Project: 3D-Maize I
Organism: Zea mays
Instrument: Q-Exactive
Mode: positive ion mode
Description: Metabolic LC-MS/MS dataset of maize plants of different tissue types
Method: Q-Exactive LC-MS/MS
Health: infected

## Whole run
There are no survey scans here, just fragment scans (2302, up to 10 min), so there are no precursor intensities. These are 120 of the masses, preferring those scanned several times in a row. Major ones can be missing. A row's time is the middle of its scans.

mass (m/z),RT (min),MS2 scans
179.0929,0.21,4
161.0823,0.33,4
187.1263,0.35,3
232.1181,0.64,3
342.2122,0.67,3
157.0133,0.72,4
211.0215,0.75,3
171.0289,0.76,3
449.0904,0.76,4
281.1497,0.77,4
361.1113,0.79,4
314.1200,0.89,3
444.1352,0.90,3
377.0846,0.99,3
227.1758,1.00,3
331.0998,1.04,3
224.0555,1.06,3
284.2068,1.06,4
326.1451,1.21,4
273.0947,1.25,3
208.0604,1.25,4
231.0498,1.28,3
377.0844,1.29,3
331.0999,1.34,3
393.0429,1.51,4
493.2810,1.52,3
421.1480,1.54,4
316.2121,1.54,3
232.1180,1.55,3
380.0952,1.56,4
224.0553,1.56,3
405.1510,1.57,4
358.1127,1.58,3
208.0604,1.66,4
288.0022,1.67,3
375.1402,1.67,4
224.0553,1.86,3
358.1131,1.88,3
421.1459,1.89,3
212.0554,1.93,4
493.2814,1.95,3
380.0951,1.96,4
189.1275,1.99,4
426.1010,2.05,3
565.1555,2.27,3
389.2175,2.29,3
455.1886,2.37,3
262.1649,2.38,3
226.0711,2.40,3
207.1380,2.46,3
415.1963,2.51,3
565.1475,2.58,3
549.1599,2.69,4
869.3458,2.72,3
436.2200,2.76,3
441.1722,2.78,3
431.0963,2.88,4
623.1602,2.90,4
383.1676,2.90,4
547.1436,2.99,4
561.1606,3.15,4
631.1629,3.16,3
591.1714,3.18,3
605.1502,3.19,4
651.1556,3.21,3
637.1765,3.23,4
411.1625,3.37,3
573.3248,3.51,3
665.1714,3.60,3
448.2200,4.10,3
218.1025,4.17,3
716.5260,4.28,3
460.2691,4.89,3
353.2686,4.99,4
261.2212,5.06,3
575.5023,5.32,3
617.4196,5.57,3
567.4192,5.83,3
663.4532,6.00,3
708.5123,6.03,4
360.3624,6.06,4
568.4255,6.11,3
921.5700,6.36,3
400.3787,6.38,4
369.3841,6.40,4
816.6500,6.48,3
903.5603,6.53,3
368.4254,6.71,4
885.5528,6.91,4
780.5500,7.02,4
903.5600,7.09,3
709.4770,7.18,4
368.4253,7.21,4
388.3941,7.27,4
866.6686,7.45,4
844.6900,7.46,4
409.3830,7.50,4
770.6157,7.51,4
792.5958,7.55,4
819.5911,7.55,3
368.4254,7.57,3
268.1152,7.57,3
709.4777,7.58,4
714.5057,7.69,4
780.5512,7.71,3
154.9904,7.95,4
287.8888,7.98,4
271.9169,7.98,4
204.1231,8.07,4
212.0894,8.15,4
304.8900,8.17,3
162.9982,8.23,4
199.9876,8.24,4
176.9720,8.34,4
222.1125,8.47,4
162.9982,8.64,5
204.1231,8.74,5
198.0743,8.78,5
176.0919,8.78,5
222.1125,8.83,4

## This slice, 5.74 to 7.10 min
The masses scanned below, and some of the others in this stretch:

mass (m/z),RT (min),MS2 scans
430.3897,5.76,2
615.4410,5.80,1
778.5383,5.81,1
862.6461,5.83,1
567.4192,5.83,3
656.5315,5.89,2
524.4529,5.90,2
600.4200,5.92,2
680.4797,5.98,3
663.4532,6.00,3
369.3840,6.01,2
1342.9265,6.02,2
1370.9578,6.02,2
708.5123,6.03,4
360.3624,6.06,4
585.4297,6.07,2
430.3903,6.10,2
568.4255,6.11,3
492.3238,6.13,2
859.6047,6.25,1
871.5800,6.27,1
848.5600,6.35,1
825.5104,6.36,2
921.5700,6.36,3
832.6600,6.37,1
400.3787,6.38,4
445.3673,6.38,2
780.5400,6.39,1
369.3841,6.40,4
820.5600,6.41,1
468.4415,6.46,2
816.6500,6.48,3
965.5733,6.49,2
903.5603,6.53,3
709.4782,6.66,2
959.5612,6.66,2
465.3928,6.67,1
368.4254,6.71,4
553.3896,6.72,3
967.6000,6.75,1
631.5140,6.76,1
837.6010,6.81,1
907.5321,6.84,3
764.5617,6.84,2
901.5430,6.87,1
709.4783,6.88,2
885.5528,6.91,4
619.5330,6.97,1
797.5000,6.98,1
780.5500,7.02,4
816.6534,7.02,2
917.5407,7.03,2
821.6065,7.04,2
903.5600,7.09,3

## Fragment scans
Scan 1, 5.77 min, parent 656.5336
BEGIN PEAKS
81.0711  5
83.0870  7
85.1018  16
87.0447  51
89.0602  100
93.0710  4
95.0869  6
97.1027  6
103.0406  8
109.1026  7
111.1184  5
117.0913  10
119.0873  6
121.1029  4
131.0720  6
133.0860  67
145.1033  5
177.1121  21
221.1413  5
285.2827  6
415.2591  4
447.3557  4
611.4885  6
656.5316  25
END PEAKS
Peaks explained: 117.0913 C6H13O2+, 87.0447 C4H7O2+, 85.1018 C6H13+. Likely formula C34H70O10 ([M+NH4]+, ion C34H74NO10+).
Structure candidates for C34H70O10 [M+NH4]+, most likely first:
CCCCCCCCCCCCCCCCOCCOCCOCCOCCOCCOCCOCCOCCOCCO (46%)
not listed (54%)

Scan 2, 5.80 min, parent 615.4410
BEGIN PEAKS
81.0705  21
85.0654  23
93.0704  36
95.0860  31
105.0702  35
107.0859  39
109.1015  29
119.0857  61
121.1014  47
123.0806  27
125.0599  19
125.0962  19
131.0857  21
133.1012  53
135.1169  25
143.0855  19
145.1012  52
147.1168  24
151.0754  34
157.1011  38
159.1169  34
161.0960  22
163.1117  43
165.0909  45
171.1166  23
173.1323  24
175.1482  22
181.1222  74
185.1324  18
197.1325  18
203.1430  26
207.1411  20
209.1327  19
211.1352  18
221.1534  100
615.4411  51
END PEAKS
Assigned product ions: 221.1534 C14H21O2+, 181.1222 C11H17O2+, 145.1012 C11H13+, 133.1012 C10H13+, 121.1014 C9H13+, 119.0857 C9H11+. Best ion formula, uncertain: C41H59O4+.

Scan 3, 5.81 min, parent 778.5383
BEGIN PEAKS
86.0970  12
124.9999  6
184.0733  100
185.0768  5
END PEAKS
Fragment formulas: 184.0733 C5H15NO4P+, 124.9999 C2H6O4P+, 86.0970 C5H12N+. Likely formula C44H76NO8P ([M+H]+, ion C44H77NO8P+).

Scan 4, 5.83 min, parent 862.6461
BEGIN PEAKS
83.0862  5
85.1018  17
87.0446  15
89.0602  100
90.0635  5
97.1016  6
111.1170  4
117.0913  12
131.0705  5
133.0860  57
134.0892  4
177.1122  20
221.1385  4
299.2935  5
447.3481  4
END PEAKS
Peaks explained: 133.0860 C6H13O3+, 89.0602 C4H9O2+. Likely formula C43H88O15 ([M+NH4]+, ion C43H92NO15+).

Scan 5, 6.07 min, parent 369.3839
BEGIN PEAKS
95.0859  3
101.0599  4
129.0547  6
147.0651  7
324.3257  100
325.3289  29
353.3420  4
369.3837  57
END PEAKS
Likely Stearamidopropyl dimethylamine, CCCCCCCCCCCCCCCCCC(=O)NCCCN(C)C or a close isomer (C23H48N2O, [M+H]+). Likely class: Fatty Acyls.

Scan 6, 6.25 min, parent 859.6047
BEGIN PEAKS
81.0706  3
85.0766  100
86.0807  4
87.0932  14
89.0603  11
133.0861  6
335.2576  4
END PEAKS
Best ion formula, uncertain: C52H84NaO8+. This ion alone may not settle the call. Much of the strong signal is not assigned to this ion.

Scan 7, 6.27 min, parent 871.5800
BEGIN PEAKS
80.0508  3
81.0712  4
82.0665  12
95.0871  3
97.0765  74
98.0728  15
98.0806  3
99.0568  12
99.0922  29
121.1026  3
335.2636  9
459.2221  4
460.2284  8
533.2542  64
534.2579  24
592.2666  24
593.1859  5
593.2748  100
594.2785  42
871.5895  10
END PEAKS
Low-mass fragments fit 99.0922 C5H11N2+, 97.0765 C5H9N2+.

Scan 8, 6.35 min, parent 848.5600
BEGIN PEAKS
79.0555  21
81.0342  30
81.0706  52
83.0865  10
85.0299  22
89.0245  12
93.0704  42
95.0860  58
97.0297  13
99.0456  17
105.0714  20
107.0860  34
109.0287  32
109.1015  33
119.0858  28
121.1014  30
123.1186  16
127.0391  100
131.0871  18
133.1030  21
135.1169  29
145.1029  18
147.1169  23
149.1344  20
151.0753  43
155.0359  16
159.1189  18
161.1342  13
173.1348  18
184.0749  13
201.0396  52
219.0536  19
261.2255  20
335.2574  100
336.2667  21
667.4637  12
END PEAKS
Low-mass fragments fit 127.0391 C6H7O3+, 107.0860 C8H11+, 95.0860 C7H11+, 93.0704 C7H9+, 81.0706 C6H9+.

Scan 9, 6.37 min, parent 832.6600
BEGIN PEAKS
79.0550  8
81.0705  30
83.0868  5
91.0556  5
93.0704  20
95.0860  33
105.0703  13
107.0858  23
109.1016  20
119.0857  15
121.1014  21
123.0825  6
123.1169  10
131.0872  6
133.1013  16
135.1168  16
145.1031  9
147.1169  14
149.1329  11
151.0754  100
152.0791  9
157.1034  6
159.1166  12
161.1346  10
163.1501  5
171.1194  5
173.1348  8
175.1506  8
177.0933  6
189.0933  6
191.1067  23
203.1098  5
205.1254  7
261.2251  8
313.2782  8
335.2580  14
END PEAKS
Low-mass fragments fit 121.1014 C9H13+, 109.1016 C8H13+, 107.0858 C8H11+, 95.0860 C7H11+, 81.0705 C6H9+.

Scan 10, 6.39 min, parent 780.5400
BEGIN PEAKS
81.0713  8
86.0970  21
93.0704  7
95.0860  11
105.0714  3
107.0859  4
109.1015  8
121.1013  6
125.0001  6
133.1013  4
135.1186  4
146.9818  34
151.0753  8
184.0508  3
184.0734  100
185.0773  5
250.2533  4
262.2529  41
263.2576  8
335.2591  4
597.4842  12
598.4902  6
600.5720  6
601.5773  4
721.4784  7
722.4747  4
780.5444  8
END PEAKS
Low-mass fragments fit 121.1013 C9H13+, 109.1015 C8H13+, 95.0860 C7H11+, 93.0704 C7H9+, 86.0970 C5H12N+.

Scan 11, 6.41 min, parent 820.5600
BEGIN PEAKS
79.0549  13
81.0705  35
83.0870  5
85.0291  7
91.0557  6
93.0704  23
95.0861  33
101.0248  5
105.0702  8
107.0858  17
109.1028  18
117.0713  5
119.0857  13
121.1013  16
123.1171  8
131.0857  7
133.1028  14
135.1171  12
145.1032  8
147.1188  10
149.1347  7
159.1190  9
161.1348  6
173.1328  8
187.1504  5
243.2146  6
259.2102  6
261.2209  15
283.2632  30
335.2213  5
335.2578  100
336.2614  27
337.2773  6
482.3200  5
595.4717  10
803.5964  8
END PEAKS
Low-mass fragments fit 121.1013 C9H13+, 107.0858 C8H11+, 95.0861 C7H11+, 93.0704 C7H9+, 81.0705 C6H9+.

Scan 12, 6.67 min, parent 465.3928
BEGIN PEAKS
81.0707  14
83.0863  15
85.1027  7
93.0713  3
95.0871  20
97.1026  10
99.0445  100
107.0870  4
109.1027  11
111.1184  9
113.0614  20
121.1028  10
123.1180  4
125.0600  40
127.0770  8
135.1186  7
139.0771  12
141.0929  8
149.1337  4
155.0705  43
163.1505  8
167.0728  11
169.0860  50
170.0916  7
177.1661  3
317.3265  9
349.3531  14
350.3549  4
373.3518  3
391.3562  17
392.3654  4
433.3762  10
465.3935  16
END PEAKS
Candidate ion formulas, none certain: C29H53O4+ 0.65. The first would be C29H52O4 as [M+H]+. Under C29H53O4+: assigned ions: 391.3562 C26H47O2+, 169.0860 C9H13O3+, 155.0705 C8H11O3+, 125.0600 C7H9O2+, 99.0445 C5H7O2+, 83.0863 C6H11+.

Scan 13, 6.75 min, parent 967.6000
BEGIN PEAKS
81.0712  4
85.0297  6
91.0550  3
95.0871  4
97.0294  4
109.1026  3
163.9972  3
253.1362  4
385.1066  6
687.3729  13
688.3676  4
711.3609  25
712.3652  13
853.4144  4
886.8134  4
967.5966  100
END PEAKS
Low-mass fragments fit 97.0294 C5H5O2+, 91.0550 C7H7+.

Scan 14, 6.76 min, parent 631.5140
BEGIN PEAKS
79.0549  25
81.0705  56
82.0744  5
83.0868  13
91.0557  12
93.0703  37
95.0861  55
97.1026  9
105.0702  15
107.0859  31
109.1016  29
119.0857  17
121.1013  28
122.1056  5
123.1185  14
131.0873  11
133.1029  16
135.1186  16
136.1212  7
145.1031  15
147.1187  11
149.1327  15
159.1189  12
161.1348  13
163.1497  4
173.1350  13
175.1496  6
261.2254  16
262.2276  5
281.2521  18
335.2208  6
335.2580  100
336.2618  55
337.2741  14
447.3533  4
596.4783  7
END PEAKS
Best ion formula, uncertain: C39H68NO5+.

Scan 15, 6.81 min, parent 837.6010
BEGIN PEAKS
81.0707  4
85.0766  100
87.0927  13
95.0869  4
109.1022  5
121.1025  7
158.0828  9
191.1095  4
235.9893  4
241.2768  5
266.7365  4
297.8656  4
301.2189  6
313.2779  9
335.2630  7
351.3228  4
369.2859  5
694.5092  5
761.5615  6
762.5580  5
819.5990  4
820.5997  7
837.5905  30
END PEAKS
Low-mass fragments fit 109.1022 C8H13+, 85.0766 C4H9N2+.

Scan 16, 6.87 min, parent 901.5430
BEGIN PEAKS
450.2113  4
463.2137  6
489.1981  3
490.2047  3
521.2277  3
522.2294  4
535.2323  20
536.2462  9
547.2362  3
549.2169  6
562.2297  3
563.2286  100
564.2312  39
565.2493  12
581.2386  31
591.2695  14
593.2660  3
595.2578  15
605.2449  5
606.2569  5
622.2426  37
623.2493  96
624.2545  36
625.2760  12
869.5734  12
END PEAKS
Assigned product ions: 623.2493 C35H35N4O7+, 563.2286 C33H31N4O5+. Best ion formula, uncertain: C55H73N4O7+.
Structure candidates for C55H72N4O7 [M+H]+, most likely first:
C=CC1=C(C)C2=NC1=CC1=NC(=C(CC)C1=CO)C=c1[nH]c3c(c1C)C(=O)C(O)(C(=O)OC)C=3C1=NC(=C2)C(C)C1CCC(=O)OCC=C(C)CCCC(C)CCCC(C)CCCC(C)C (27%)
not listed (73%)

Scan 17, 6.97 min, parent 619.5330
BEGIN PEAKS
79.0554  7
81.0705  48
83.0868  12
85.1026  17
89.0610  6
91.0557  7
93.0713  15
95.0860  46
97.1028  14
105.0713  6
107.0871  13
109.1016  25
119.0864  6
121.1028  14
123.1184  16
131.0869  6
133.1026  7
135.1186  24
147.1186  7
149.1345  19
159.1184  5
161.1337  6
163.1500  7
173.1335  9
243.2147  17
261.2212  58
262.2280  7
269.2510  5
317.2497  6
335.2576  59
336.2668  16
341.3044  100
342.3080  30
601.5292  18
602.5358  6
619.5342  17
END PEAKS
Likely formula C39H70O5 ([M+H]+, ion C39H71O5+).

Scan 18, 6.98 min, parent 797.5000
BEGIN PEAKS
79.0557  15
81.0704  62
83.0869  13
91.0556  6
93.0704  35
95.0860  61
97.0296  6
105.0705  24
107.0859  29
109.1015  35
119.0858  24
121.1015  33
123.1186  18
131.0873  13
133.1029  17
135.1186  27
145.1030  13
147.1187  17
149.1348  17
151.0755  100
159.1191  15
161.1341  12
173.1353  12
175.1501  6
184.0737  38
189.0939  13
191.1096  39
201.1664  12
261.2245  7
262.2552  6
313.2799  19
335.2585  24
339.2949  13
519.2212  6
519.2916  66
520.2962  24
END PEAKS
Low-mass fragments fit 121.1015 C9H13+, 109.1015 C8H13+, 95.0860 C7H11+, 93.0704 C7H9+, 81.0704 C6H9+.

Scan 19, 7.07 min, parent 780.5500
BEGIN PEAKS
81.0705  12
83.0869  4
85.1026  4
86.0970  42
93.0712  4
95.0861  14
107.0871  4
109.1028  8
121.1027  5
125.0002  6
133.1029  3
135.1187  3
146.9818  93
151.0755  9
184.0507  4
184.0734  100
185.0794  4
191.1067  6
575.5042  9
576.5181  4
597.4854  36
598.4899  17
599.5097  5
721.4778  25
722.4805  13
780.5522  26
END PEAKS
Assigned product ions: 721.4778 C39H71NaO8P+, 146.9818 C2H5NaO4P+, 95.0861 C7H11+, 86.0970 C5H12N+. Ion formula C42H80NNaO8P+; adduct and structure open.

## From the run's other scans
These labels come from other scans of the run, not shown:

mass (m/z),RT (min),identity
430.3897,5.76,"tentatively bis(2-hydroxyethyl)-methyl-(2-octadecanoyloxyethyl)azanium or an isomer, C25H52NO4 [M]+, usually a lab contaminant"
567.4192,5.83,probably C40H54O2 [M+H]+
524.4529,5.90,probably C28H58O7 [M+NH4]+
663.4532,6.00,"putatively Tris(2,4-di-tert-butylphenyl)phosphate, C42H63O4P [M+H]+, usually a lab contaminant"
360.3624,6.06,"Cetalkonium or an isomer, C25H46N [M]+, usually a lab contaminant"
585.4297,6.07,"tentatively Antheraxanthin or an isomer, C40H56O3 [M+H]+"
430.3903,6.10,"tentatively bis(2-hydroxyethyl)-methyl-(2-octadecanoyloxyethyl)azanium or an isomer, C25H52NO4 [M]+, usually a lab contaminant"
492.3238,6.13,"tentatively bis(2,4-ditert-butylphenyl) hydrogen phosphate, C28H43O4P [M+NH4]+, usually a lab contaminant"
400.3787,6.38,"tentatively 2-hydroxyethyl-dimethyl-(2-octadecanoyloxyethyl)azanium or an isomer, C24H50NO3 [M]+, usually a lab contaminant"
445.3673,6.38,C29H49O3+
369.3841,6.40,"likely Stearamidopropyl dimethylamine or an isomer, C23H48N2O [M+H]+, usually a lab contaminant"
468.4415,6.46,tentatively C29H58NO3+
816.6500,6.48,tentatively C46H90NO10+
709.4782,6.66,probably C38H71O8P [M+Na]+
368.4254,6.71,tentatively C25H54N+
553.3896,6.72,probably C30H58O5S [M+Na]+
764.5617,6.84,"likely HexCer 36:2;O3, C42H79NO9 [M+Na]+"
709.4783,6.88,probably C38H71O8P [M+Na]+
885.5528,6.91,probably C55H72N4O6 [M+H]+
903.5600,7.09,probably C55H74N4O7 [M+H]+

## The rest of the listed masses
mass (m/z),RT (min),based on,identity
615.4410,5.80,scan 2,tentatively C41H59O4+
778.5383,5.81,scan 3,probably C44H76NO8P [M+H]+
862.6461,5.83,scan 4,probably C43H88O15 [M+NH4]+
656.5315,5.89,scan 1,probably C34H70O10 [M+NH4]+
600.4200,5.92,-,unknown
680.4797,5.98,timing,"probably [M+NH4]+ of the molecule that gives 663.4532 (putatively Tris(2,4-di-tert-butylphenyl)phosphate), usually a lab contaminant"
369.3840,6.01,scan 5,"likely Stearamidopropyl dimethylamine or an isomer, C23H48N2O [M+H]+, usually a lab contaminant"
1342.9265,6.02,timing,"probably [2M+NH4]+ of the molecule that gives 663.4532 (putatively Tris(2,4-di-tert-butylphenyl)phosphate), usually a lab contaminant"
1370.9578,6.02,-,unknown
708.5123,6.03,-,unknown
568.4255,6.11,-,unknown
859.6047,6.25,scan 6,tentatively C52H84NaO8+ (the spectrum may be mixed)
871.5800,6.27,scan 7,unknown
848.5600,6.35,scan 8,unknown
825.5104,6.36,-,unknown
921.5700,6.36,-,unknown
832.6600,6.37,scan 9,unknown
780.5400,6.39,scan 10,unknown
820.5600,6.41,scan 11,unknown
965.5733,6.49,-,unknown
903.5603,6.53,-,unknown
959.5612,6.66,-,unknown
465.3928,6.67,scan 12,unknown
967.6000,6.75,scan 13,unknown
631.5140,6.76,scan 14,perhaps an isotope peak of C39H68NO5+
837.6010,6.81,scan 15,unknown
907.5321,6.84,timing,probably [M+Na]+ of the molecule that gives 885.5528 (C55H72N4O6)
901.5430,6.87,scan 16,tentatively C55H73N4O7+
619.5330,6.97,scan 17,probably C39H70O5 [M+H]+
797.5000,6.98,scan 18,unknown
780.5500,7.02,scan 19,C42H80NNaO8P+
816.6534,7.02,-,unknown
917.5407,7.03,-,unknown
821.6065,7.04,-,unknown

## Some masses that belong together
- At 6.00 min, 3 masses probably come from one molecule, putatively Tris(2,4-di-tert-butylphenyl)phosphate (C42H63O4P), usually a lab contaminant: 663.4532 [M+H]+, 680.4797 [M+NH4]+ and 1342.9265 [2M+NH4]+.
- At 6.91 min, 2 masses probably come from one molecule, C55H72N4O6: 885.5528 [M+H]+ and 907.5321 [M+Na]+.